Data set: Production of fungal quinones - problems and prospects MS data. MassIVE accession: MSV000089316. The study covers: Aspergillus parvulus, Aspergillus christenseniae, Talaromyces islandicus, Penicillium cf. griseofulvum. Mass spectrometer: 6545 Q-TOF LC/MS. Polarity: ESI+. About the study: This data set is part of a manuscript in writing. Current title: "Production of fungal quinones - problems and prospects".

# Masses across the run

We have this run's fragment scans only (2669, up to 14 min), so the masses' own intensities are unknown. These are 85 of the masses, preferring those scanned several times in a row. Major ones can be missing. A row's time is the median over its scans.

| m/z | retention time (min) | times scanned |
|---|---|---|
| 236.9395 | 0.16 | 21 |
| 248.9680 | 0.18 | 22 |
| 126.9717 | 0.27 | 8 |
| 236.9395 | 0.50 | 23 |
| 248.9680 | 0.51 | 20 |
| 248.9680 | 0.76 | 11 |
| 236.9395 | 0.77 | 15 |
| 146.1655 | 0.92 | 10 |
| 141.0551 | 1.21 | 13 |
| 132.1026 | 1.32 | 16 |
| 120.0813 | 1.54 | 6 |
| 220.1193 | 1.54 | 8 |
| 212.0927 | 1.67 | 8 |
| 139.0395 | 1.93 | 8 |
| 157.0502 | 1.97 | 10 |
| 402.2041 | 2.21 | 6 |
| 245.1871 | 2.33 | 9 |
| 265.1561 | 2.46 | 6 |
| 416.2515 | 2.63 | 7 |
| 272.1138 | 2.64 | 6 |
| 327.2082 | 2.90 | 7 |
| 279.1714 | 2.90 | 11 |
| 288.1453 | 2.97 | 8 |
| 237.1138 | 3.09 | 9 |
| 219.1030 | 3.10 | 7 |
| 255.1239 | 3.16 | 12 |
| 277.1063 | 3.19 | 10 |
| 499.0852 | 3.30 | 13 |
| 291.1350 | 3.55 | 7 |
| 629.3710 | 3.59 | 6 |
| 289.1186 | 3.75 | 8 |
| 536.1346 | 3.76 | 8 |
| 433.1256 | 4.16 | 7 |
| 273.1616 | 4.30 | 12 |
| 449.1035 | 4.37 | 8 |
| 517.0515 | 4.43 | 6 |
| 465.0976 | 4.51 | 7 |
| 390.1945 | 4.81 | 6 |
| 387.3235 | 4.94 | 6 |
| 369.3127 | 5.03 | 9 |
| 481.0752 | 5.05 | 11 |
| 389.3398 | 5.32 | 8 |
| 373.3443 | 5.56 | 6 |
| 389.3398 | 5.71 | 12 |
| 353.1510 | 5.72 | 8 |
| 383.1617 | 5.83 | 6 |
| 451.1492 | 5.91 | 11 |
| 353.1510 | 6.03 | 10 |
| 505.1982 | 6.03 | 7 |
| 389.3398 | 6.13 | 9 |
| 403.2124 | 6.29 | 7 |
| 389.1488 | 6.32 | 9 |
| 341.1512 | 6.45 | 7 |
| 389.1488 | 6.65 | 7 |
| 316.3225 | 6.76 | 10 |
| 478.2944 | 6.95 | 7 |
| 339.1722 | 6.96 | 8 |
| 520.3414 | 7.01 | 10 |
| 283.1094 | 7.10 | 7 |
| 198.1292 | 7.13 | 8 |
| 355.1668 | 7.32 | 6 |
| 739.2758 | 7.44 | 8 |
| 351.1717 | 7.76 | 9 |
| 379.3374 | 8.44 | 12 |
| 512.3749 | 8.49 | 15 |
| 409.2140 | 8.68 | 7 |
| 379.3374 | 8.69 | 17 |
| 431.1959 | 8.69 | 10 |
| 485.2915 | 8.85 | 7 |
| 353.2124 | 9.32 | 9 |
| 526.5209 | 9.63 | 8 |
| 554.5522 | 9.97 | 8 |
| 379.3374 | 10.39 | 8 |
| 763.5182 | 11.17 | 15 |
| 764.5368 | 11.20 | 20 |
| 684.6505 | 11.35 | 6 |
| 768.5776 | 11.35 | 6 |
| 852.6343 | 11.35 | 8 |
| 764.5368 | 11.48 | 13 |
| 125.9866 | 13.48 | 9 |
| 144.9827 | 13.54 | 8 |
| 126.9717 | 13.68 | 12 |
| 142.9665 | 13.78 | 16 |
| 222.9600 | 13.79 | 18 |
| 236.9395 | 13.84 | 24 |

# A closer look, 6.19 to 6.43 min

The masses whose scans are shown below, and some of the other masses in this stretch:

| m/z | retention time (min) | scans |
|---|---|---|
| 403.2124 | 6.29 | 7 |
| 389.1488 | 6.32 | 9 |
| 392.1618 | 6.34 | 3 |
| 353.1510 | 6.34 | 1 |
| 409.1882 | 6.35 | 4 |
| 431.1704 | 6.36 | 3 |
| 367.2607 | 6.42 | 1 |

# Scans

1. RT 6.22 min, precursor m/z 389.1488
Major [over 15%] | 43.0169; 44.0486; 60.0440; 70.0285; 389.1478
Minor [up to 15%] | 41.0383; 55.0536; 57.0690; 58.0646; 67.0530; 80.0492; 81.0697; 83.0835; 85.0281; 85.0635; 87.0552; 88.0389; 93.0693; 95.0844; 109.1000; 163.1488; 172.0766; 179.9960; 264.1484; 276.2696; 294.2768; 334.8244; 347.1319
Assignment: C21H22N2NaO4+; most likely C21H22N2O4 as [M+Na]+. No structure assigned. This ion alone may not settle the call.
Annotated peaks: 43.0169 C2H3O+; 44.0486 C2H6N+; 55.0536 C4H7+; 57.0690 C4H9+; 58.0646 C3H8N+; 60.0440 C2H6NO+; 67.0530 C5H7+; 70.0285 C3H4NO+; 80.0492 C5H6N+; 81.0697 C6H9+; 85.0281 C4H5O2+; 85.0635 C5H9O+; 87.0552 C3H7N2O+; 88.0389 C3H6NO2+; 93.0693 C7H9+; 95.0844 C7H11+; 109.1000 C8H13+; 389.1478 C21H22N2NaO4+ precursor

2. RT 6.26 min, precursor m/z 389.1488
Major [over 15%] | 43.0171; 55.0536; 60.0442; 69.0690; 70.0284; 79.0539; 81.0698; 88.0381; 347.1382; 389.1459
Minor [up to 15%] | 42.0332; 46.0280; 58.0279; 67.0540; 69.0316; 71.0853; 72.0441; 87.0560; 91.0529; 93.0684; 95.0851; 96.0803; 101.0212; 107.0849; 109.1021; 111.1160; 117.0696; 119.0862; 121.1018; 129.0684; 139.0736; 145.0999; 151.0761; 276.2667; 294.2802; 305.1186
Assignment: C21H22N2NaO4+; most likely C21H22N2O4 as [M+Na]+. No structure assigned. This ion alone may not settle the call.
Annotated peaks: 42.0332 C2H4N+; 43.0171 C2H3O+; 46.0280 CH4NO+; 55.0536 C4H7+; 58.0279 C2H4NO+; 60.0442 C2H6NO+; 67.0540 C5H7+; 69.0316 C2H6NaO+; 69.0690 C5H9+; 70.0284 C3H4NO+; 71.0853 C5H11+; 72.0441 C3H6NO+; 79.0539 C6H7+; 81.0698 C6H9+; 87.0560 C3H7N2O+; 88.0381 C3H6NO2+; 91.0529 C7H7+; 95.0851 C7H11+; 96.0803 C6H10N+; 101.0212 C2H6NaO3+; 107.0849 C8H11+; 111.1160 C8H15+; 117.0696 C9H9+; 119.0862 C9H11+; 121.1018 C9H13+; 139.0736 C6H12NaO2+; 145.0999 C11H13+; 151.0761 C9H11O2+; 305.1186 C20H17O3+; 389.1459 C21H22N2NaO4+ precursor

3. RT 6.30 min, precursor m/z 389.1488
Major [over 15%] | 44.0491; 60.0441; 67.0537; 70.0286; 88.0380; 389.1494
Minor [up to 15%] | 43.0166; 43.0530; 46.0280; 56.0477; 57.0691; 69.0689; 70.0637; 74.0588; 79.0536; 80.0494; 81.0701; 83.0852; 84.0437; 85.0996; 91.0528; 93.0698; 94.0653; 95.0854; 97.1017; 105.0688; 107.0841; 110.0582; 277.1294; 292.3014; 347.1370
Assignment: C21H22N2NaO4+; most likely C21H22N2O4 as [M+Na]+. No structure assigned. This ion alone may not settle the call.
Annotated peaks: 43.0166 C2H3O+; 43.0530 C3H7+; 44.0491 C2H6N+; 46.0280 CH4NO+; 60.0441 C2H6NO+; 67.0537 C5H7+; 69.0689 C5H9+; 70.0286 C3H4NO+; 74.0588 C3H8NO+; 81.0701 C6H9+; 83.0852 C6H11+; 84.0437 C4H6NO+; 88.0380 C3H6NO2+; 94.0653 C6H8N+; 95.0854 C7H11+; 97.1017 C7H13+; 105.0688 C8H9+; 277.1294 C16H18N2NaO+; 347.1370 C19H20N2NaO3+; 389.1494 C21H22N2NaO4+ precursor

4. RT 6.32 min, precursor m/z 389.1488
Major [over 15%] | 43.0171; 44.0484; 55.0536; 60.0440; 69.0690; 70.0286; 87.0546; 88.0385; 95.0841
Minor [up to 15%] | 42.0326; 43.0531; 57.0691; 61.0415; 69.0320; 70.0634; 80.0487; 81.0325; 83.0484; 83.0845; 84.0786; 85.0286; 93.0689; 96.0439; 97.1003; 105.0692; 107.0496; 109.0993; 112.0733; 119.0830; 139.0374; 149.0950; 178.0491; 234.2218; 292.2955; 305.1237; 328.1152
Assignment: C21H22N2NaO4+; most likely C21H22N2O4 as [M+Na]+. No structure assigned. This ion alone may not settle the call.
Annotated peaks: 43.0171 C2H3O+; 43.0531 C3H7+; 44.0484 C2H6N+; 55.0536 C4H7+; 57.0691 C4H9+; 60.0440 C2H6NO+; 69.0320 C2H6NaO+; 69.0690 C5H9+; 70.0286 C3H4NO+; 80.0487 C5H6N+; 81.0325 C5H5O+; 83.0845 C6H11+; 85.0286 C4H5O2+; 87.0546 C3H7N2O+; 88.0385 C3H6NO2+; 93.0689 C7H9+; 96.0439 C5H6NO+; 97.1003 C7H13+; 105.0692 C8H9+; 107.0496 C7H7O+; 112.0733 C4H11NNaO+; 149.0950 C10H13O+; 305.1237 C17H18N2NaO2+

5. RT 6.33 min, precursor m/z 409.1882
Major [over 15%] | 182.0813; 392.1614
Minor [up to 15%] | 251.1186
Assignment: Best ion formula, uncertain: C22H25N4O4+.
Annotated peaks: 182.0813 C9H12NO3+; 251.1186 C16H15N2O+; 392.1614 C22H22N3O4+

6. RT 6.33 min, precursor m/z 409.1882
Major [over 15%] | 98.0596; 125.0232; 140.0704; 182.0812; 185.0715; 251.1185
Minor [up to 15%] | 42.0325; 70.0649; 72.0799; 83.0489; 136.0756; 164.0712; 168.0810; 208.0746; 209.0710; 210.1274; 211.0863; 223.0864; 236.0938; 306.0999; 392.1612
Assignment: Best ion formula, uncertain: C22H25N4O4+.
Annotated peaks: 70.0649 C4H8N+; 72.0799 C4H10N+; 83.0489 C5H7O+; 98.0596 C5H8NO+; 125.0232 C6H5O3+; 136.0756 C8H10NO+; 140.0704 C7H10NO2+; 164.0712 C9H10NO2+; 168.0810 C12H10N+; 182.0812 C9H12NO3+; 185.0715 C11H9N2O+; 209.0710 C13H9N2O+; 210.1274 C15H16N+; 211.0863 C13H11N2O+; 223.0864 C14H11N2O+; 251.1185 C16H15N2O+

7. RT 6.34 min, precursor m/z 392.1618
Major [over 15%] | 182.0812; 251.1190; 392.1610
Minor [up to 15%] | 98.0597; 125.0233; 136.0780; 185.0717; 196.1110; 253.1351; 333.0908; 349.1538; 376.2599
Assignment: Best ion formula, uncertain: C22H22N3O4+.
Annotated peaks: 98.0597 C5H8NO+; 125.0233 C6H5O3+; 182.0812 C9H12NO3+; 185.0717 C11H9N2O+; 251.1190 C16H15N2O+; 349.1538 C21H21N2O3+; 392.1610 C22H22N3O4+ precursor

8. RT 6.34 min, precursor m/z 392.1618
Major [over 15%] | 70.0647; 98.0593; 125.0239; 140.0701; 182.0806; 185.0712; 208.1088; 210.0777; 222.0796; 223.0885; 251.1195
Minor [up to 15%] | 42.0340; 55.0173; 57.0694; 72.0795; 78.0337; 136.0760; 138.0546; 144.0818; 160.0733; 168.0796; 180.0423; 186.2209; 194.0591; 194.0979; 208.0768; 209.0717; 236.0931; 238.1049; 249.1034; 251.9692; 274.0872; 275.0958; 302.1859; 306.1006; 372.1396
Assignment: Fragments with one fitting formula: 136.0760 C8H10NO+, 125.0239 C6H5O3+, 78.0337 C5H4N+, 72.0795 C4H10N+, 70.0647 C4H8N+, 57.0694 C4H9+, 55.0173 C3H3O+, 42.0340 C2H4N+. Often a marker: 70.0647 (proline immonium); isomers are possible.

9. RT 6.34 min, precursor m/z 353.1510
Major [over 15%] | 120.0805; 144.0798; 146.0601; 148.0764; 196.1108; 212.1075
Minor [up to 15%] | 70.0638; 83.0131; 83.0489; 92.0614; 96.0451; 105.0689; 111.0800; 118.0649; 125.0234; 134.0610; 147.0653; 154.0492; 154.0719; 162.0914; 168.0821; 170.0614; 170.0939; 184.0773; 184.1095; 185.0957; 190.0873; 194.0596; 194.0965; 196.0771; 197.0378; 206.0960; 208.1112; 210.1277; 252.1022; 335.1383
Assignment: Best ion formula, uncertain: C20H21N2O4+.
Annotated peaks: 83.0131 C4H3O2+; 83.0489 C5H7O+; 96.0451 C5H6NO+; 105.0689 C8H9+; 111.0800 C7H11O+; 118.0649 C8H8N+; 120.0805 C8H10N+; 125.0234 C6H5O3+; 144.0798 C10H10N+; 146.0601 C9H8NO+; 148.0764 C9H10NO+; 154.0492 C7H8NO3+; 162.0914 C10H12NO+; 185.0957 C13H13O+; 194.0596 C13H8NO+; 194.0965 C14H12N+; 196.1108 C14H14N+; 206.0960 C15H12N+; 208.1112 C15H14N+; 210.1277 C15H16N+; 212.1075 C14H14NO+; 252.1022 C16H14NO2+; 335.1383 C20H19N2O3+

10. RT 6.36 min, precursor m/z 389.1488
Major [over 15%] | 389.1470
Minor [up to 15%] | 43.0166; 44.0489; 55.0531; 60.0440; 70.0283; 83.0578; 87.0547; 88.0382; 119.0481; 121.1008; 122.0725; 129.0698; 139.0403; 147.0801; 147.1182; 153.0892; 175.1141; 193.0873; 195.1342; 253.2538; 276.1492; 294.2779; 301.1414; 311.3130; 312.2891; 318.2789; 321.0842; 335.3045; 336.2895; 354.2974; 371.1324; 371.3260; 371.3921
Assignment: C21H22N2NaO4+; most likely C21H22N2O4 as [M+Na]+. No structure assigned. This ion alone may not settle the call.
Annotated peaks: 44.0489 C2H6N+; 55.0531 C4H7+; 60.0440 C2H6NO+; 70.0283 C3H4NO+; 83.0578 C2H8N2Na+; 87.0547 C3H7N2O+; 88.0382 C3H6NO2+; 119.0481 C8H7O+; 121.1008 C9H13+; 129.0698 C10H9+; 147.0801 C10H11O+; 153.0892 C7H14NaO2+; 321.0842 C16H14N2NaO4+; 389.1470 C21H22N2NaO4+ precursor

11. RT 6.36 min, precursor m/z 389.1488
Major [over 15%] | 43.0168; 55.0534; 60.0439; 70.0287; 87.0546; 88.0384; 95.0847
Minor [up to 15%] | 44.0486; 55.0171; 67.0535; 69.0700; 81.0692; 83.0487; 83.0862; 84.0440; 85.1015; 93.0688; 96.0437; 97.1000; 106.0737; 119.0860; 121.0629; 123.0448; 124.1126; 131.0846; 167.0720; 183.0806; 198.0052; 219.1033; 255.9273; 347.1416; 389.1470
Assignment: C21H22N2NaO4+; most likely C21H22N2O4 as [M+Na]+. No structure assigned. This ion alone may not settle the call.
Annotated peaks: 43.0168 C2H3O+; 44.0486 C2H6N+; 55.0534 C4H7+; 60.0439 C2H6NO+; 67.0535 C5H7+; 69.0700 C5H9+; 70.0287 C3H4NO+; 83.0487 C5H7O+; 83.0862 C6H11+; 84.0440 C4H6NO+; 85.1015 C6H13+; 87.0546 C3H7N2O+; 88.0384 C3H6NO2+; 93.0688 C7H9+; 95.0847 C7H11+; 96.0437 C5H6NO+; 97.1000 C7H13+; 119.0860 C9H11+; 123.0448 C7H7O2+; 124.1126 C8H14N+; 389.1470 C21H22N2NaO4+ precursor

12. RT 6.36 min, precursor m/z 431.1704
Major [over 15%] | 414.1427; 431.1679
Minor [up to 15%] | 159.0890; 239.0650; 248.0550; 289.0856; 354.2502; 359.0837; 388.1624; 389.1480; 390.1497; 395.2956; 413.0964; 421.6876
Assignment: Losses from the precursor: NH3 to 414.1427, HNCO to 388.1624.

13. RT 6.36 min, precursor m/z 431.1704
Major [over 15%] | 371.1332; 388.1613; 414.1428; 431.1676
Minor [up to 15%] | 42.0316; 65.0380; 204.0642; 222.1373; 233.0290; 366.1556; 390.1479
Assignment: Candidate ion formulas, none certain: C22H24N4NaO4+ 0.24. Losses from the precursor: NH3 to 414.1428, HNCO to 388.1613.

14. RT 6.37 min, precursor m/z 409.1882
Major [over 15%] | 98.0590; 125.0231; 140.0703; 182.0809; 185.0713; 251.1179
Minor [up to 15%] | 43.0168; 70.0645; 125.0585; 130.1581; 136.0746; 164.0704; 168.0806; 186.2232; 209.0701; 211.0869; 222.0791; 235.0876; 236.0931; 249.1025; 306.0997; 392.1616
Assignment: Best ion formula, uncertain: C22H25N4O4+.
Annotated peaks: 43.0168 C2H3O+; 70.0645 C4H8N+; 98.0590 C5H8NO+; 125.0231 C6H5O3+; 136.0746 C8H10NO+; 140.0703 C7H10NO2+; 164.0704 C9H10NO2+; 168.0806 C12H10N+; 182.0809 C9H12NO3+; 185.0713 C11H9N2O+; 209.0701 C13H9N2O+; 211.0869 C13H11N2O+; 251.1179 C16H15N2O+

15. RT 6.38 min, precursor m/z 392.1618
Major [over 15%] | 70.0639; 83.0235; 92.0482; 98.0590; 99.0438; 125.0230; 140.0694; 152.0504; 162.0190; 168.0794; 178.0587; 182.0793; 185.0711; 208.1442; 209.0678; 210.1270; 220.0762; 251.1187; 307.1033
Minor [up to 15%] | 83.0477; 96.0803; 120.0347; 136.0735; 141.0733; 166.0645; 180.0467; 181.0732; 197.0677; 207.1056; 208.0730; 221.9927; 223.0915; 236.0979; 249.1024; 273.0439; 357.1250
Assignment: Fragments with one fitting formula: 96.0803 C6H10N+, 83.0235 C3H3N2O+, 70.0639 C4H8N+. Often a marker: 70.0639 (proline immonium); isomers are possible.

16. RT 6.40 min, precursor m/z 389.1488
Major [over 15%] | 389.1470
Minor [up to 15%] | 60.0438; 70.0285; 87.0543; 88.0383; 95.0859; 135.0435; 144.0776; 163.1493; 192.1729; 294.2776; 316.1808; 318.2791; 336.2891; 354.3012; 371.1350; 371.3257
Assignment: C21H22N2NaO4+; most likely C21H22N2O4 as [M+Na]+. No structure assigned. This ion alone may not settle the call.
Annotated peaks: 60.0438 C2H6NO+; 70.0285 C3H4NO+; 87.0543 C3H7N2O+; 88.0383 C3H6NO2+; 95.0859 C7H11+; 135.0435 C8H7O2+; 144.0776 C8H11NNa+; 371.1350 C21H20N2NaO3+; 389.1470 C21H22N2NaO4+ precursor

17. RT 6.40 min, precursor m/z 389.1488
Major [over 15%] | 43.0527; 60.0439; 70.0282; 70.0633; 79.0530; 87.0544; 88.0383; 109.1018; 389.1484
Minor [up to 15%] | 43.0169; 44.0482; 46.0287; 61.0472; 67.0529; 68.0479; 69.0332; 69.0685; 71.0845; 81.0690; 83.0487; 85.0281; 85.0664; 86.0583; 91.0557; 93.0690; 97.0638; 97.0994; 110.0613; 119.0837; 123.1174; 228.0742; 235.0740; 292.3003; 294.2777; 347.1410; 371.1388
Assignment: C21H22N2NaO4+; most likely C21H22N2O4 as [M+Na]+. No structure assigned. This ion alone may not settle the call.
Annotated peaks: 43.0169 C2H3O+; 44.0482 C2H6N+; 46.0287 CH4NO+; 60.0439 C2H6NO+; 67.0529 C5H7+; 68.0479 C2H7NNa+; 69.0332 C4H5O+; 70.0282 C3H4NO+; 71.0845 C5H11+; 79.0530 C6H7+; 81.0690 C6H9+; 83.0487 C5H7O+; 85.0281 C4H5O2+; 87.0544 C3H7N2O+; 88.0383 C3H6NO2+; 93.0690 C7H9+; 97.0638 C6H9O+; 109.1018 C8H13+; 123.1174 C9H15+; 389.1484 C21H22N2NaO4+ precursor

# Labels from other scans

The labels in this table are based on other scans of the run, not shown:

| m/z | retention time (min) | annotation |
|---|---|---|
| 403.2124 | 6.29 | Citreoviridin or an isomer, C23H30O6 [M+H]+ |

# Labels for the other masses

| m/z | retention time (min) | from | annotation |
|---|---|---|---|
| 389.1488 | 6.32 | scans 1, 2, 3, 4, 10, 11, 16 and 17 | probably C21H22N2O4 [M+Na]+ |
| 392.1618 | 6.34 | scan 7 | tentatively C22H22N3O4+ |
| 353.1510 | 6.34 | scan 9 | tentatively C20H21N2O4+ |
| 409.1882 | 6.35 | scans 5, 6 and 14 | tentatively C22H25N4O4+ |
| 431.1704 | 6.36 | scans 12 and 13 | unassigned |
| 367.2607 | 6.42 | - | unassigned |